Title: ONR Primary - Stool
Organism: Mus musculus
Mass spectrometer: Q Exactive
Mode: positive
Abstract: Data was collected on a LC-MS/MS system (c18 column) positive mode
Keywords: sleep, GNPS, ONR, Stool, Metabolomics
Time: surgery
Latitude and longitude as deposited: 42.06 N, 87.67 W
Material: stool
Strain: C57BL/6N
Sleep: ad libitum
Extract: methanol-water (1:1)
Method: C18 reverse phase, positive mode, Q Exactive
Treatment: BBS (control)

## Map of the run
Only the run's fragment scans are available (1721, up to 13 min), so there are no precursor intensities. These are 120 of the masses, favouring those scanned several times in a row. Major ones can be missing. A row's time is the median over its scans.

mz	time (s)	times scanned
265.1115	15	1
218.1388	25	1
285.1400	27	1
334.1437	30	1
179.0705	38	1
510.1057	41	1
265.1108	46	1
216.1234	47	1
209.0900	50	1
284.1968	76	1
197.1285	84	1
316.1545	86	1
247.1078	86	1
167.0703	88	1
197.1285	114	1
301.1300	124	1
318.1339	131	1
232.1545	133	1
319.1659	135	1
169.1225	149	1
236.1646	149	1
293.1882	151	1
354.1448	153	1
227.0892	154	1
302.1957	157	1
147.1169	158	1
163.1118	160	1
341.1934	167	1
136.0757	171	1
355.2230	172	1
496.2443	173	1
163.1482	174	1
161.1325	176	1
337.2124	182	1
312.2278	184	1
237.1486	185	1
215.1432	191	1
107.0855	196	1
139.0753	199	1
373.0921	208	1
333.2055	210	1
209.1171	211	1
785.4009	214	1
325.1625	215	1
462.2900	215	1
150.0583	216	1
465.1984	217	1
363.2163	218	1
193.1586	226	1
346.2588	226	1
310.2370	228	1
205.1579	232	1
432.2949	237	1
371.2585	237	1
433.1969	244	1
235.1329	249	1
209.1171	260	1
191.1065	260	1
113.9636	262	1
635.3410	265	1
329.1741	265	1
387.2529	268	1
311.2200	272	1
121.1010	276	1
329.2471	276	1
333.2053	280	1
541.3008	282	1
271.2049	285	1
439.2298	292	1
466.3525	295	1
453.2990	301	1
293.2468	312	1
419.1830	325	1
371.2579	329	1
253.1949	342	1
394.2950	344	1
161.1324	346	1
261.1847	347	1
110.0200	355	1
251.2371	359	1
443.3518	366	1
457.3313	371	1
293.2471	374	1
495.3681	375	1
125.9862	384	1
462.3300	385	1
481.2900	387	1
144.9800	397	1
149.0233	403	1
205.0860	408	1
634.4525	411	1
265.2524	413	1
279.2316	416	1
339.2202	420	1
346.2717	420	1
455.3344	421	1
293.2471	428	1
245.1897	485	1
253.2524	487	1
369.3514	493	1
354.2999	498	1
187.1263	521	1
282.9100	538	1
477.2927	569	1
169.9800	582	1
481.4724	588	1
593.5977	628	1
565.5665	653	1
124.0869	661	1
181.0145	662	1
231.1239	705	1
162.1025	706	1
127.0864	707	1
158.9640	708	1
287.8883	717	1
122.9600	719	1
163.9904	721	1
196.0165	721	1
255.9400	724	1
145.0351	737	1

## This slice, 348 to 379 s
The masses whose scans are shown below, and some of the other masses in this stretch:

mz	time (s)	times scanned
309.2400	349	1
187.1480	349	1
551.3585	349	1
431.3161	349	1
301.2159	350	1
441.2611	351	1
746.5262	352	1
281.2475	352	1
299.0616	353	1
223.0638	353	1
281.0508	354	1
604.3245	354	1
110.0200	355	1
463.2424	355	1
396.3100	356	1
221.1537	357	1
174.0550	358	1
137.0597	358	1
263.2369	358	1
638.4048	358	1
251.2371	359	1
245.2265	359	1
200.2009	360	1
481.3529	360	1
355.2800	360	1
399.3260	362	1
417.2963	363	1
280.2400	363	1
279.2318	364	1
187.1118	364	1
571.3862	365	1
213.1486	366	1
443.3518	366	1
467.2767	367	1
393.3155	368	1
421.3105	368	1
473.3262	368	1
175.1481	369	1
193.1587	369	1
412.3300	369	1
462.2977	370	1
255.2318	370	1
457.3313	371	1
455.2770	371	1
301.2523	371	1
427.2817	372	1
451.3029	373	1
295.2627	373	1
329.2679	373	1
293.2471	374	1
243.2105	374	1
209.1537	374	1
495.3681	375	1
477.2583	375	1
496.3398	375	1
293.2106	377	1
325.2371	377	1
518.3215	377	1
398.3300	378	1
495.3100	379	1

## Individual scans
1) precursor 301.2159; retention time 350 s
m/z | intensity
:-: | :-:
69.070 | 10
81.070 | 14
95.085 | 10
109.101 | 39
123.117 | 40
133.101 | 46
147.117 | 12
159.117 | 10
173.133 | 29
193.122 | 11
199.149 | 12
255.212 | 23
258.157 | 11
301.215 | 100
Composition C20H29O2+; not identified further.
Peaks:
  m/z 69.070 C5H9+
  m/z 81.070 C6H9+
  m/z 95.085 C7H11+
  m/z 109.101 C8H13+
  m/z 123.117 C9H15+
  m/z 133.101 C10H13+
  m/z 147.117 C11H15+
  m/z 159.117 C12H15+
  m/z 173.133 C13H17+
  m/z 193.122 C12H17O2+
  m/z 199.149 C15H19+
  m/z 301.215 C20H29O2+ precursor

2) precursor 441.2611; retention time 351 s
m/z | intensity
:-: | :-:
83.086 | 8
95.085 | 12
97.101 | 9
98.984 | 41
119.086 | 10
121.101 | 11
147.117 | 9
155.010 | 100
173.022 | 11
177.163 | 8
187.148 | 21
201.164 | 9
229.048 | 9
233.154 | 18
A weak lead: LPG O-14:1, C20H41O8P, [M+H]+.
Peaks:
  m/z 83.086 C6H11+
  m/z 95.085 C7H11+
  m/z 97.101 C7H13+
  m/z 98.984 H4O4P+
  m/z 119.086 C9H11+
  m/z 121.101 C9H13+
  m/z 147.117 C11H15+
  m/z 155.010 C3H8O5P+
  m/z 173.022 C3H10O6P+
  m/z 177.163 C13H21+
  m/z 187.148 C14H19+
  m/z 201.164 C15H21+
  m/z 229.048 C6H14O7P+
  m/z 233.154 C15H21O2+

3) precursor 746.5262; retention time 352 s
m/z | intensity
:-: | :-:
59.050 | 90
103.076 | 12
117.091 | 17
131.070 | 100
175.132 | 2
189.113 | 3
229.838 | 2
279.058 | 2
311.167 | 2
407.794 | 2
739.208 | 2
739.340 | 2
Ion C36H76NO14+, likely [M+NH4]+ of C36H72O14; structure open.
Peaks:
  m/z 59.050 C3H7O+
  m/z 103.076 C5H11O2+
  m/z 117.091 C6H13O2+
  m/z 131.070 C6H11O3+
Possible structures for C36H72O14 [M+NH4]+ (probability):
  CC(O)COC(C)COC(C)COC(C)COC(C)COC(C)COC(C)COC(C)COC(C)COC(C)COC(C)COCCC(=O)O 0.16
  none of these 0.84

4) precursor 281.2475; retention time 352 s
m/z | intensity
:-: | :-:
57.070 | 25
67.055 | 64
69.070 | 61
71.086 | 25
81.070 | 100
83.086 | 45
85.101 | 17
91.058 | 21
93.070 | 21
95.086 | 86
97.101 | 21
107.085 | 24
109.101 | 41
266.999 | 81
Composition C18H33O2+; not identified further.
Peaks:
  m/z 57.070 C4H9+
  m/z 67.055 C5H7+
  m/z 69.070 C5H9+
  m/z 71.086 C5H11+
  m/z 81.070 C6H9+
  m/z 83.086 C6H11+
  m/z 85.101 C6H13+
  m/z 93.070 C7H9+
  m/z 95.086 C7H11+
  m/z 97.101 C7H13+
  m/z 107.085 C8H11+
  m/z 109.101 C8H13+

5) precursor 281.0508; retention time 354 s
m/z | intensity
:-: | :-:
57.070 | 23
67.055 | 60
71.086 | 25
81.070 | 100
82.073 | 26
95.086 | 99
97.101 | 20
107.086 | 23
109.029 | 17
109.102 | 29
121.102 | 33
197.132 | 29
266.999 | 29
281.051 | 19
Likely siloxane background ion. This scan alone may not settle the call.

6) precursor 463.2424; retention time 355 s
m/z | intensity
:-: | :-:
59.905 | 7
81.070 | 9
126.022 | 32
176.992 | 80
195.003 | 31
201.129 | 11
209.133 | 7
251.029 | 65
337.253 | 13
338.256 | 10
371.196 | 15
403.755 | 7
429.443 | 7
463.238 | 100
Comes out with scan 2, and the two masses fit one molecule, C20H41O8P, as [M+H]+ there and [M+Na]+ here. Going by this scan only: Fragments with one fitting formula: 81.070 C6H9+. Formula: undetermined. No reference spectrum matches.

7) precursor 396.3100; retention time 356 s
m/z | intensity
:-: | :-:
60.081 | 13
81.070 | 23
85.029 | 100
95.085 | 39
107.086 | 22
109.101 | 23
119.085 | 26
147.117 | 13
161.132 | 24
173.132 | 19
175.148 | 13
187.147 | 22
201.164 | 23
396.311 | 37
Composition C23H42NO4+; not identified further.
Peaks:
  m/z 60.081 C3H10N+
  m/z 81.070 C6H9+
  m/z 85.029 C4H5O2+
  m/z 95.085 C7H11+
  m/z 107.086 C8H11+
  m/z 109.101 C8H13+
  m/z 119.085 C9H11+
  m/z 147.117 C11H15+
  m/z 161.132 C12H17+
  m/z 173.132 C13H17+
  m/z 175.148 C13H19+
  m/z 187.147 C14H19+
  m/z 201.164 C15H21+
  m/z 396.311 C23H42NO4+ precursor

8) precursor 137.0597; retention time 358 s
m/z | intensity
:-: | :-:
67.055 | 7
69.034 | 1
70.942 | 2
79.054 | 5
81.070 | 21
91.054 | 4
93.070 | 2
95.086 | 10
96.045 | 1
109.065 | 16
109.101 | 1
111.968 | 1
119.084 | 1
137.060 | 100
Composition C8H9O2+; not identified further.
Peaks:
  m/z 67.055 C5H7+ (C3H2O2 lost)
  m/z 69.034 C4H5O+ (C4H4O lost)
  m/z 79.054 C6H7+ (C2H2O2 lost)
  m/z 81.070 C6H9+ (C2O2 lost)
  m/z 91.054 C7H7+ (CH2O2 lost)
  m/z 93.070 C7H9+ (CO2 lost)
  m/z 109.065 C7H9O+ (CO lost)
  m/z 137.060 C8H9O2+ precursor

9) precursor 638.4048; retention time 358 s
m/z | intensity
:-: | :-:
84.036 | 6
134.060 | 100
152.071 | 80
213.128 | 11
Composition C38H56NO7+; not identified further.
Peaks:
  m/z 134.060 C8H8NO+
  m/z 152.071 C8H10NO2+
Possible structures for C38H55NO7 [M+H]+ (probability):
  CNc1ccccc1C(=O)OC1CC2(C)C(O)CC3(C)C(C(=O)CC4C5(C)CCC(O)C(C)(CO)C5CCC43C)C2CC1(C)C=O 0.12
  none of these 0.88

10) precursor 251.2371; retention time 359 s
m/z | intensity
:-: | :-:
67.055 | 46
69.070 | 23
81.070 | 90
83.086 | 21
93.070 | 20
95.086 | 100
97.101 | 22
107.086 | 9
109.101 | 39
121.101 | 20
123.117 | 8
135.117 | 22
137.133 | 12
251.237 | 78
Composition C17H31O+; not identified further.
Peaks:
  m/z 67.055 C5H7+
  m/z 69.070 C5H9+
  m/z 81.070 C6H9+
  m/z 83.086 C6H11+
  m/z 93.070 C7H9+
  m/z 95.086 C7H11+
  m/z 97.101 C7H13+
  m/z 107.086 C8H11+
  m/z 109.101 C8H13+
  m/z 121.101 C9H13+
  m/z 123.117 C9H15+
  m/z 135.117 C10H15+
  m/z 137.133 C10H17+
  m/z 251.237 C17H31O+ precursor

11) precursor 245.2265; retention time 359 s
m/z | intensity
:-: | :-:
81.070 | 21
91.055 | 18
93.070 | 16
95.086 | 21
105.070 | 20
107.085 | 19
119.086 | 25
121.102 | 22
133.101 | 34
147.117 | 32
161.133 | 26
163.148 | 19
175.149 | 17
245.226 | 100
Composition C18H29+; not identified further.
Peaks:
  m/z 81.070 C6H9+
  m/z 91.055 C7H7+
  m/z 93.070 C7H9+
  m/z 95.086 C7H11+
  m/z 105.070 C8H9+
  m/z 107.085 C8H11+
  m/z 119.086 C9H11+
  m/z 121.102 C9H13+
  m/z 133.101 C10H13+
  m/z 147.117 C11H15+ (C7H14 lost)
  m/z 161.133 C12H17+ (C6H12 lost)
  m/z 163.148 C12H19+ (C6H10 lost)
  m/z 175.149 C13H19+ (C5H10 lost)
  m/z 245.226 C18H29+ precursor

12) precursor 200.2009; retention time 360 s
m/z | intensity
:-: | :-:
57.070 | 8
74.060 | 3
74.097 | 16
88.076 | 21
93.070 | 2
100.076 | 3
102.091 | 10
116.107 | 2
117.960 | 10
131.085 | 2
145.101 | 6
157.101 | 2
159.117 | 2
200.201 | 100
Ion C12H26NO+, likely [M+H]+ of C12H25NO; structure open. Likely class: Fatty Acyls.
Peaks:
  m/z 57.070 C4H9+
  m/z 74.060 C3H8NO+
  m/z 74.097 C4H12N+
  m/z 88.076 C4H10NO+
  m/z 93.070 C7H9+
  m/z 100.076 C5H10NO+
  m/z 102.091 C5H12NO+ (C7H14 lost)
  m/z 116.107 C6H14NO+ (C6H12 lost)
  m/z 200.201 C12H26NO+ precursor
Possible structures for C12H25NO [M+H]+ (probability):
  Dodecanamide, CCCCCCCCCCCC(N)=O 0.38
  N,N-Dimethyldecanamide, CCCCCCCCCC(=O)N(C)C 0.06
  none of these 0.56

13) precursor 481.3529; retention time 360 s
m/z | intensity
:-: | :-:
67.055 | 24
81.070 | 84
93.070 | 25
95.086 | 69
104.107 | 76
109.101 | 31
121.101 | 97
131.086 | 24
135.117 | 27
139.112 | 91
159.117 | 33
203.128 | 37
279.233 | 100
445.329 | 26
Tentative composition C28H49O6+.
Peaks:
  m/z 67.055 C5H7+
  m/z 81.070 C6H9+
  m/z 93.070 C7H9+
  m/z 95.086 C7H11+
  m/z 109.101 C8H13+
  m/z 121.101 C9H13+
  m/z 131.086 C10H11+
  m/z 135.117 C10H15+
  m/z 139.112 C9H15O+
  m/z 159.117 C12H15+
  m/z 203.128 C10H19O4+
  m/z 279.233 C18H31O2+

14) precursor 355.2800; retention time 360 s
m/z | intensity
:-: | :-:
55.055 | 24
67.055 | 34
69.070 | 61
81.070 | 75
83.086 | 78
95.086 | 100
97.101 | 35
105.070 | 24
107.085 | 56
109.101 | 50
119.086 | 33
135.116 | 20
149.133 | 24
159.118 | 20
Fragments with one fitting formula: 135.116 C10H15+, 119.086 C9H11+, 109.101 C8H13+, 107.085 C8H11+, 105.070 C8H9+, 97.101 C7H13+, 95.086 C7H11+, 83.086 C6H11+, 81.070 C6H9+, 69.070 C5H9+, 67.055 C5H7+, 55.055 C4H7+. Formula: undetermined. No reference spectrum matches. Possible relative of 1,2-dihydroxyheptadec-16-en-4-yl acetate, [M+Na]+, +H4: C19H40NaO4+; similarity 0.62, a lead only.

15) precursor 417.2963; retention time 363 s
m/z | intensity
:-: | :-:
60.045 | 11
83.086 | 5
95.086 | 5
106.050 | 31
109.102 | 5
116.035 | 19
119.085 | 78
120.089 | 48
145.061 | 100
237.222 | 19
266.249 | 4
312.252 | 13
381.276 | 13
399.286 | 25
Ion C21H41N2O6+, likely [M+H]+ of C21H40N2O6; structure open. Likely class: Carboxylic acids and derivatives.
Peaks:
  m/z 60.045 C2H6NO+
  m/z 83.086 C6H11+
  m/z 95.086 C7H11+
  m/z 106.050 C3H8NO3+
  m/z 109.102 C8H13+
  m/z 116.035 C4H6NO3+
  m/z 119.085 C9H11+
  m/z 145.061 C5H9N2O3+
  m/z 237.222 C16H29O+
  m/z 266.249 C17H32NO+
  m/z 312.252 C18H34NO3+
  m/z 381.276 C21H37N2O4+ (2 H2O lost)
  m/z 399.286 C21H39N2O5+ (H2O lost)
Possible structures for C21H40N2O6 [M+H]+ (probability):
  CCCCCCCCCCCCCC(O)CC(=O)NCC(=O)NC(CO)C(=O)O (in silico) 0.21
  CC(C)CCCCCCCCCCC(O)CC(=O)NCC(=O)NC(CO)C(=O)O (in silico) 0.03
  none of these 0.76

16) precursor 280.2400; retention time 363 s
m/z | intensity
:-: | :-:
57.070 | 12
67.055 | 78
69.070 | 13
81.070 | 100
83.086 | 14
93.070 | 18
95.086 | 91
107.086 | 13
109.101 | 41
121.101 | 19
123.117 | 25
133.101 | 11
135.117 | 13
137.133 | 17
Fragments with one fitting formula: 137.133 C10H17+, 135.117 C10H15+, 133.101 C10H13+, 123.117 C9H15+, 121.101 C9H13+, 109.101 C8H13+, 107.086 C8H11+, 95.086 C7H11+, 93.070 C7H9+, 83.086 C6H11+, 81.070 C6H9+, 69.070 C5H9+, 67.055 C5H7+, 57.070 C4H9+. Formula: undetermined. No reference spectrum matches.

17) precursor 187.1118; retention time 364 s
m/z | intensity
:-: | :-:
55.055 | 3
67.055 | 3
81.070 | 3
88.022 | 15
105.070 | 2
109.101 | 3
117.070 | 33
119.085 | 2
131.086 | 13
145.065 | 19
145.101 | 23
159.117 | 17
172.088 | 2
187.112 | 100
Composition C13H15O+; not identified further.
Peaks:
  m/z 55.055 C4H7+
  m/z 67.055 C5H7+
  m/z 81.070 C6H9+
  m/z 105.070 C8H9+ (C5H6O lost)
  m/z 117.070 C9H9+ (C4H6O lost)
  m/z 119.085 C9H11+ (C4H4O lost)
  m/z 131.086 C10H11+ (C3H4O lost)
  m/z 145.065 C10H9O+ (C3H6 lost)
  m/z 145.101 C11H13+ (C2H2O lost)
  m/z 159.117 C12H15+ (CO lost)
  m/z 187.112 C13H15O+ precursor

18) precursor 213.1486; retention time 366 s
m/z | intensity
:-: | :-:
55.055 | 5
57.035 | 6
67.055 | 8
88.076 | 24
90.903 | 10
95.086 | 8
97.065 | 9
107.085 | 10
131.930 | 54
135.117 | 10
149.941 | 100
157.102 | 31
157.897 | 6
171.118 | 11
Likely inorganic or metal-containing ion.

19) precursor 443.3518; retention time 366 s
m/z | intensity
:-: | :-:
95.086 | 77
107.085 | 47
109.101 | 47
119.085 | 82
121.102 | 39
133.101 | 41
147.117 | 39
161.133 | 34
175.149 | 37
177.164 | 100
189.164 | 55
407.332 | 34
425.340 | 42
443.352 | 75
Level 3: related to the [M+H]+ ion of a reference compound, C=C(C)C1CCC2(C(=O)O)CCC3(C)C(CCC4C5(C)CCC(=O)C(C)(C)C5C(O)CC43C)C12, with -CO (-27.9949 Da). Likely C29H46O3, observed as [M+H]+. The link is tentative.
Peaks:
  m/z 95.086 C7H11+
  m/z 107.085 C8H11+
  m/z 109.101 C8H13+
  m/z 119.085 C9H11+
  m/z 121.102 C9H13+
  m/z 133.101 C10H13+
  m/z 147.117 C11H15+
  m/z 161.133 C12H17+
  m/z 175.149 C13H19+
  m/z 177.164 C13H21+
  m/z 189.164 C14H21+
  m/z 407.332 C29H43O+ (2 H2O lost)
  m/z 425.340 C29H45O2+ (H2O lost)
  m/z 443.352 C29H47O3+ precursor

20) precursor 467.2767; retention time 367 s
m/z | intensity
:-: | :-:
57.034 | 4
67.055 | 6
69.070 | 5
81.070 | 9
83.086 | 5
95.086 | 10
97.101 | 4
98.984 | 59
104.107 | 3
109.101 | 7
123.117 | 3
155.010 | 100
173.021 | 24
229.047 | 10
Composition C22H44O8P+; not identified further.
Peaks:
  m/z 57.034 C3H5O+
  m/z 67.055 C5H7+
  m/z 69.070 C5H9+
  m/z 81.070 C6H9+
  m/z 83.086 C6H11+
  m/z 95.086 C7H11+
  m/z 97.101 C7H13+
  m/z 98.984 H4O4P+
  m/z 109.101 C8H13+
  m/z 155.010 C3H8O5P+
  m/z 173.021 C3H10O6P+
  m/z 229.047 C6H14O7P+

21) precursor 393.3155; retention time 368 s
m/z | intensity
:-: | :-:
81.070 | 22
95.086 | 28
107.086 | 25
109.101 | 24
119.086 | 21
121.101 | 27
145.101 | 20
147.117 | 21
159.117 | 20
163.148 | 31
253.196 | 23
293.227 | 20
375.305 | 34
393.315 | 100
Composition C28H41O+; not identified further.
Peaks:
  m/z 81.070 C6H9+
  m/z 95.086 C7H11+
  m/z 107.086 C8H11+
  m/z 109.101 C8H13+
  m/z 119.086 C9H11+
  m/z 121.101 C9H13+
  m/z 145.101 C11H13+
  m/z 147.117 C11H15+
  m/z 159.117 C12H15+
  m/z 163.148 C12H19+
  m/z 253.196 C19H25+
  m/z 293.227 C22H29+
  m/z 375.305 C28H39+ (H2O lost)
  m/z 393.315 C28H41O+ precursor

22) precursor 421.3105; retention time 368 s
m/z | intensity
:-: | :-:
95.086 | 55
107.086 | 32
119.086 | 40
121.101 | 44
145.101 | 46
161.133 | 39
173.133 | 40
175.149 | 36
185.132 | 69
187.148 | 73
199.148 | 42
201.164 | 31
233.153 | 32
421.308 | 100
Composition C29H41O2+; not identified further.
Peaks:
  m/z 95.086 C7H11+
  m/z 107.086 C8H11+
  m/z 119.086 C9H11+
  m/z 121.101 C9H13+
  m/z 145.101 C11H13+
  m/z 161.133 C12H17+
  m/z 173.133 C13H17+
  m/z 175.149 C13H19+
  m/z 185.132 C14H17+
  m/z 187.148 C14H19+
  m/z 199.148 C15H19+
  m/z 201.164 C15H21+
  m/z 233.153 C15H21O2+
  m/z 421.308 C29H41O2+ precursor

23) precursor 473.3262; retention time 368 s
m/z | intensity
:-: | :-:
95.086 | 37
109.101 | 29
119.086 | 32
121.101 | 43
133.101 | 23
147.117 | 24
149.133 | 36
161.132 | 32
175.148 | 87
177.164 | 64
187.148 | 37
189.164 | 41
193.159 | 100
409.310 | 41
Level 3: related to the [M+H]+ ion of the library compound, C=C(C)C1CCC2(C(=O)O)CCC3(C)C(CCC4C5(C)CCC(=O)C(C)(C)C5C(O)CC43C)C12, with +O -CH2 (+1.9793 Da). That gives C29H44O5 ([M+H]+). Treat the relationship as a lead only.
Peaks:
  m/z 95.086 C7H11+
  m/z 109.101 C8H13+
  m/z 119.086 C9H11+
  m/z 121.101 C9H13+
  m/z 133.101 C10H13+
  m/z 147.117 C11H15+
  m/z 149.133 C11H17+
  m/z 161.132 C12H17+
  m/z 175.148 C13H19+
  m/z 177.164 C13H21+
  m/z 187.148 C14H19+
  m/z 189.164 C14H21+
  m/z 193.159 C13H21O+
  m/z 409.310 C28H41O2+ (CH2O2 + H2O lost)

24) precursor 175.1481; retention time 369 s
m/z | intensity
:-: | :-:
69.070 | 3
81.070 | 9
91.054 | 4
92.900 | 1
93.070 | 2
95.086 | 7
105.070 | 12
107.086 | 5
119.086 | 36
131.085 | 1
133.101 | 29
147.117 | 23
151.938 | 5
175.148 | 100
Composition C13H19+; not identified further.
Peaks:
  m/z 69.070 C5H9+
  m/z 81.070 C6H9+ (C7H10 lost)
  m/z 91.054 C7H7+ (C6H12 lost)
  m/z 93.070 C7H9+ (C6H10 lost)
  m/z 95.086 C7H11+ (C6H8 lost)
  m/z 105.070 C8H9+ (C5H10 lost)
  m/z 107.086 C8H11+ (C5H8 lost)
  m/z 119.086 C9H11+ (C4H8 lost)
  m/z 131.085 C10H11+ (C3H8 lost)
  m/z 133.101 C10H13+ (C3H6 lost)
  m/z 147.117 C11H15+ (C2H4 lost)
  m/z 175.148 C13H19+ precursor
Possible structures for C13H20O [M+H-H2O]+ (probability):
  2,5,5-trimethyl-1,3,6,7-tetrahydronaphthalen-2-ol, CC1(O)CC=C2C(=CCCC2(C)C)C1 0.12
  CC1=CC2=CC(O)CC(C)(C)C2CC1 (in silico) 0.03
  none of these 0.85

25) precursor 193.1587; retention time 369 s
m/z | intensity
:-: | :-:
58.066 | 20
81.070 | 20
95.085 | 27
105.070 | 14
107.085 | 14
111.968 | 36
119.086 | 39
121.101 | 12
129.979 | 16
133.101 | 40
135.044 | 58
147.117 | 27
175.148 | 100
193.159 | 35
Ion C13H21O+, likely [M+H]+ of C13H20O; structure open.
Peaks:
  m/z 81.070 C6H9+
  m/z 95.085 C7H11+ (C6H10O lost)
  m/z 105.070 C8H9+ (C5H12O lost)
  m/z 107.085 C8H11+ (C5H10O lost)
  m/z 119.086 C9H11+ (C4H10O lost)
  m/z 121.101 C9H13+ (C4H8O lost)
  m/z 133.101 C10H13+ (C3H8O lost)
  m/z 147.117 C11H15+ (C2H6O lost)
  m/z 175.148 C13H19+ (H2O lost)
  m/z 193.159 C13H21O+ precursor

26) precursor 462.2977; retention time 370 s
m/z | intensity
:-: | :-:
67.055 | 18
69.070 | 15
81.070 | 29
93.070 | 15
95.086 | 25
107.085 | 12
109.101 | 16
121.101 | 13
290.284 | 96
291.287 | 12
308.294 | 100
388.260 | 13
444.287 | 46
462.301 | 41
Probably LPE O-18:3, C23H44NO6P, as [M+H]+.
Peaks:
  m/z 67.055 C5H7+
  m/z 69.070 C5H9+
  m/z 81.070 C6H9+
  m/z 93.070 C7H9+
  m/z 95.086 C7H11+
  m/z 107.085 C8H11+
  m/z 109.101 C8H13+
  m/z 121.101 C9H13+
  m/z 290.284 C20H36N+
  m/z 308.294 C20H38NO+
  m/z 388.260 C20H39NO4P+ (C3H6O2 lost)
  m/z 444.287 C23H43NO5P+ (H2O lost)
  m/z 462.301 C23H45NO6P+ precursor

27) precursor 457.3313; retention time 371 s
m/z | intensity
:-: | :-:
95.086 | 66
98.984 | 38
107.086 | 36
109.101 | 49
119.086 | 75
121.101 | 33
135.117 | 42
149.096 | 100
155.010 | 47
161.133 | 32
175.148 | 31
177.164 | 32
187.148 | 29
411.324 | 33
Level 3: related to the [M+H]+ ion of Betulonic acid, C=C(C)C1CCC2(C(=O)O)CCC3(C)C(CCC4C5(C)CCC(=O)C(C)(C)C5CCC43C)C12, with +O -CH2 (+1.9793 Da). Formula C29H44O4, [M+H]+. The scaffold is a hypothesis.
Peaks:
  m/z 95.086 C7H11+
  m/z 107.086 C8H11+
  m/z 109.101 C8H13+
  m/z 119.086 C9H11+
  m/z 121.101 C9H13+
  m/z 135.117 C10H15+
  m/z 149.096 C10H13O+
  m/z 161.133 C12H17+
  m/z 175.148 C13H19+
  m/z 177.164 C13H21+
  m/z 187.148 C14H19+
  m/z 411.324 C28H43O2+ (CH2O2 lost)

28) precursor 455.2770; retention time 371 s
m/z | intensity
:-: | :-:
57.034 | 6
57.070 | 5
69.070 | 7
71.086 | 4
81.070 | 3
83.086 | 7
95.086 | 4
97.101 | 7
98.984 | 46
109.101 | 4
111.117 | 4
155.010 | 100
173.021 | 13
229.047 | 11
A weak lead: LPG O-15:1, C21H43O8P, [M+H]+.
Peaks:
  m/z 57.034 C3H5O+
  m/z 57.070 C4H9+
  m/z 69.070 C5H9+
  m/z 71.086 C5H11+
  m/z 83.086 C6H11+
  m/z 95.086 C7H11+
  m/z 97.101 C7H13+
  m/z 98.984 H4O4P+
  m/z 155.010 C3H8O5P+
  m/z 173.021 C3H10O6P+
  m/z 229.047 C6H14O7P+

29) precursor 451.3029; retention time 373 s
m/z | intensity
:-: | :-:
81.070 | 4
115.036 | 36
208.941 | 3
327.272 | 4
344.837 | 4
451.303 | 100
Ion C24H44NaO6+, likely [M+Na]+ of C24H44O6; structure open.
Peaks:
  m/z 81.070 C6H9+
  m/z 115.036 C3H8NaO3+
  m/z 451.303 C24H44NaO6+ precursor

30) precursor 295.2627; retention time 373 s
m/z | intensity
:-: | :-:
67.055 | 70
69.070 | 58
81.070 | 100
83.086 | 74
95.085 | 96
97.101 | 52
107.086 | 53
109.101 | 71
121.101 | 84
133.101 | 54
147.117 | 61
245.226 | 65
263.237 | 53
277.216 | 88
A weak lead: FA 18:1;O methyl ester, C19H36O3, [M+H-H2O]+.
Peaks:
  m/z 67.055 C5H7+
  m/z 69.070 C5H9+
  m/z 81.070 C6H9+
  m/z 83.086 C6H11+
  m/z 95.085 C7H11+
  m/z 97.101 C7H13+
  m/z 107.086 C8H11+
  m/z 109.101 C8H13+
  m/z 121.101 C9H13+
  m/z 133.101 C10H13+
  m/z 147.117 C11H15+
  m/z 245.226 C18H29+
  m/z 263.237 C18H31O+ (CH4O lost)

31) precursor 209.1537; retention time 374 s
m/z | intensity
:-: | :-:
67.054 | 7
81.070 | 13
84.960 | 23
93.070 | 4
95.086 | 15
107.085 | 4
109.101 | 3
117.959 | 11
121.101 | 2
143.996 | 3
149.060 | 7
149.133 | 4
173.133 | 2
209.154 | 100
Composition C13H21O2+; not identified further.
Peaks:
  m/z 67.054 C5H7+
  m/z 81.070 C6H9+
  m/z 93.070 C7H9+
  m/z 95.086 C7H11+
  m/z 107.085 C8H11+
  m/z 109.101 C8H13+
  m/z 121.101 C9H13+ (C4H8O2 lost)
  m/z 149.133 C11H17+ (C2H4O2 lost)
  m/z 173.133 C13H17+ (2 H2O lost)
  m/z 209.154 C13H21O2+ precursor

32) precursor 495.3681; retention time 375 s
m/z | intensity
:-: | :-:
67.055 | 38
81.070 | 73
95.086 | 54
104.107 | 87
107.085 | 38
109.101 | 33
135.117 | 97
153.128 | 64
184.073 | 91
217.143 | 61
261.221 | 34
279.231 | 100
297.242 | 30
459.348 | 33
Neutral losses: 2 H2O to 459.348. Fragments with one fitting formula: 153.128 C10H17O+, 135.117 C10H15+, 109.101 C8H13+, 107.085 C8H11+, 104.107 C5H14NO+, 95.086 C7H11+, 81.070 C6H9+, 67.055 C5H7+. Possible markers: 104.107 (choline). Formula: undetermined. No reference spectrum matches.

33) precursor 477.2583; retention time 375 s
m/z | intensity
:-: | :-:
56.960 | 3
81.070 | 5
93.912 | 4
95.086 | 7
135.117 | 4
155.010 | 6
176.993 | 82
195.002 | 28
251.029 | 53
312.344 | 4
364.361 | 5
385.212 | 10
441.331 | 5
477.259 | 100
Comes out with scan 28, and together they fit one molecule, C21H43O8P, as [M+H]+ there and [M+Na]+ here. A weak lead: LPG O-15:1, C21H43O8P, [M+Na]+.
Peaks:
  m/z 81.070 C6H9+
  m/z 95.086 C7H11+
  m/z 135.117 C10H15+
  m/z 176.993 C3H7NaO5P+
  m/z 195.002 C3H9NaO6P+
  m/z 251.029 C6H13NaO7P+
  m/z 385.212 C18H35NaO5P+ (C3H8O3 lost)
  m/z 477.259 C21H43NaO8P+ precursor

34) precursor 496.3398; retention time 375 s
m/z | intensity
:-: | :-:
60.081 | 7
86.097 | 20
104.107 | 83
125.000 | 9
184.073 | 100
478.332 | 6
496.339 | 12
Fragments are those of a lysophosphatidylcholine. Mass fits LPC 16:0, C24H50NO7P, as [M+H]+.
Peaks:
  m/z 60.081 C3H10N+
  m/z 86.097 C5H12N+
  m/z 104.107 C5H14NO+
  m/z 125.000 C2H6O4P+
  m/z 184.073 C5H15NO4P+
  m/z 496.339 C24H51NO7P+ precursor

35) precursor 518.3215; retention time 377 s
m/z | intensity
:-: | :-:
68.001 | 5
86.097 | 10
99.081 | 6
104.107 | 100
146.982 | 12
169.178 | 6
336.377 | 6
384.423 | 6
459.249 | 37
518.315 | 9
Comes out with scan 34, and together they fit one molecule, C24H50NO7P, as [M+H]+ there and [M+Na]+ here. Probably LPC 16:0, C24H50NO7P, as [M+Na]+.
Peaks:
  m/z 86.097 C5H12N+
  m/z 99.081 C6H11O+
  m/z 104.107 C5H14NO+
  m/z 146.982 C2H5NaO4P+
  m/z 459.249 C21H41NaO7P+ (C3H9N lost)

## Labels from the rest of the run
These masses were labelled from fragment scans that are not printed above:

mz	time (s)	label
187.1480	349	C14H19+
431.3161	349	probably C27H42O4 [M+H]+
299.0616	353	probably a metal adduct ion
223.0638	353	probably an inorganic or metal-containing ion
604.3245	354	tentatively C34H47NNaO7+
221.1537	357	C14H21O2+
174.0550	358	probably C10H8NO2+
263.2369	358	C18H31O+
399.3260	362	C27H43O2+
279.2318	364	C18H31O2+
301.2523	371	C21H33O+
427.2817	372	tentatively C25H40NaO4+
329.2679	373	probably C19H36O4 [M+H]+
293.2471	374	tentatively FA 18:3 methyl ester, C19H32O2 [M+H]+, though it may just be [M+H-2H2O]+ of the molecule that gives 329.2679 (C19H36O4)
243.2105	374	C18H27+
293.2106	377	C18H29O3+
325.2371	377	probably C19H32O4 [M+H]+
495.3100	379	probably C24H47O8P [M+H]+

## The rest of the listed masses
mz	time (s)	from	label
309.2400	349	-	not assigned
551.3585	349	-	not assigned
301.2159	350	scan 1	C20H29O2+
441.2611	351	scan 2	tentatively LPG O-14:1, C20H41O8P [M+H]+
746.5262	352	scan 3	probably C36H72O14 [M+NH4]+
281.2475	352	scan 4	C18H33O2+
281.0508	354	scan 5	probably a siloxane background ion
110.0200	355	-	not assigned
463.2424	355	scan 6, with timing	probably [M+Na]+ of the molecule that gives 441.2611 (tentatively LPG O-14:1)
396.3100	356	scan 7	C23H42NO4+
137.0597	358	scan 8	C8H9O2+
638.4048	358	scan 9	C38H56NO7+
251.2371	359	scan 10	C17H31O+
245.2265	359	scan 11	C18H29+
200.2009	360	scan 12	probably C12H25NO [M+H]+
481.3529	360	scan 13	tentatively C28H49O6+
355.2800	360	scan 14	not assigned
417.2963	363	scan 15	probably C21H40N2O6 [M+H]+
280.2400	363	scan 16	not assigned
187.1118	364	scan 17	C13H15O+
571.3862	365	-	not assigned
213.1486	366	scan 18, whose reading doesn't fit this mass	not assigned
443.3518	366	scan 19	probably C29H46O3 [M+H]+
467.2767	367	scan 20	C22H44O8P+
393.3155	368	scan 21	C28H41O+
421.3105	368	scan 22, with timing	probably [M+H-2H2O]+ of the molecule that gives 457.3313 (C29H44O4)
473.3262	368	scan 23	probably C29H44O5 [M+H]+
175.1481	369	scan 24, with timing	probably [M+H-H2O]+ of the molecule that gives 193.1587 (C13H20O)
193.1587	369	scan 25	probably C13H20O [M+H]+
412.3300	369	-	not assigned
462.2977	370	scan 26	likely LPE O-18:3, C23H44NO6P [M+H]+
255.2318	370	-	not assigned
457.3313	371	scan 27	probably C29H44O4 [M+H]+
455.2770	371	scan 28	tentatively LPG O-15:1, C21H43O8P [M+H]+
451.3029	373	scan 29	probably C24H44O6 [M+Na]+
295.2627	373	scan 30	tentatively FA 18:1;O methyl ester, C19H36O3 [M+H-H2O]+
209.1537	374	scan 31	C13H21O2+
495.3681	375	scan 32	not assigned
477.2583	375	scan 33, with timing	probably [M+Na]+ of the molecule that gives 455.2770 (tentatively LPG O-15:1)
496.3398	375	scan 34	LPC 16:0, C24H50NO7P [M+H]+
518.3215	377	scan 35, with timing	probably [M+Na]+ of the molecule that gives 496.3398 (LPC 16:0)
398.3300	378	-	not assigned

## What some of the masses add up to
- At 351 s, 2 masses probably come from one molecule, tentatively LPG O-14:1 (C20H41O8P): 441.2611 [M+H]+ and 463.2424 [M+Na]+.
- At 369 s, 2 masses probably come from one molecule, C13H20O: 193.1587 [M+H]+ and 175.1481 [M+H-H2O]+.
- At 371 s, 2 masses probably come from one molecule, C29H44O4: 457.3313 [M+H]+ and 421.3105 [M+H-2H2O]+.
- At 371 s, 2 masses probably come from one molecule, tentatively LPG O-15:1 (C21H43O8P): 455.2770 [M+H]+ and 477.2583 [M+Na]+.
- At 375 s, 2 masses probably come from one molecule, LPC 16:0 (C24H50NO7P): 496.3398 [M+H]+ and 518.3215 [M+Na]+.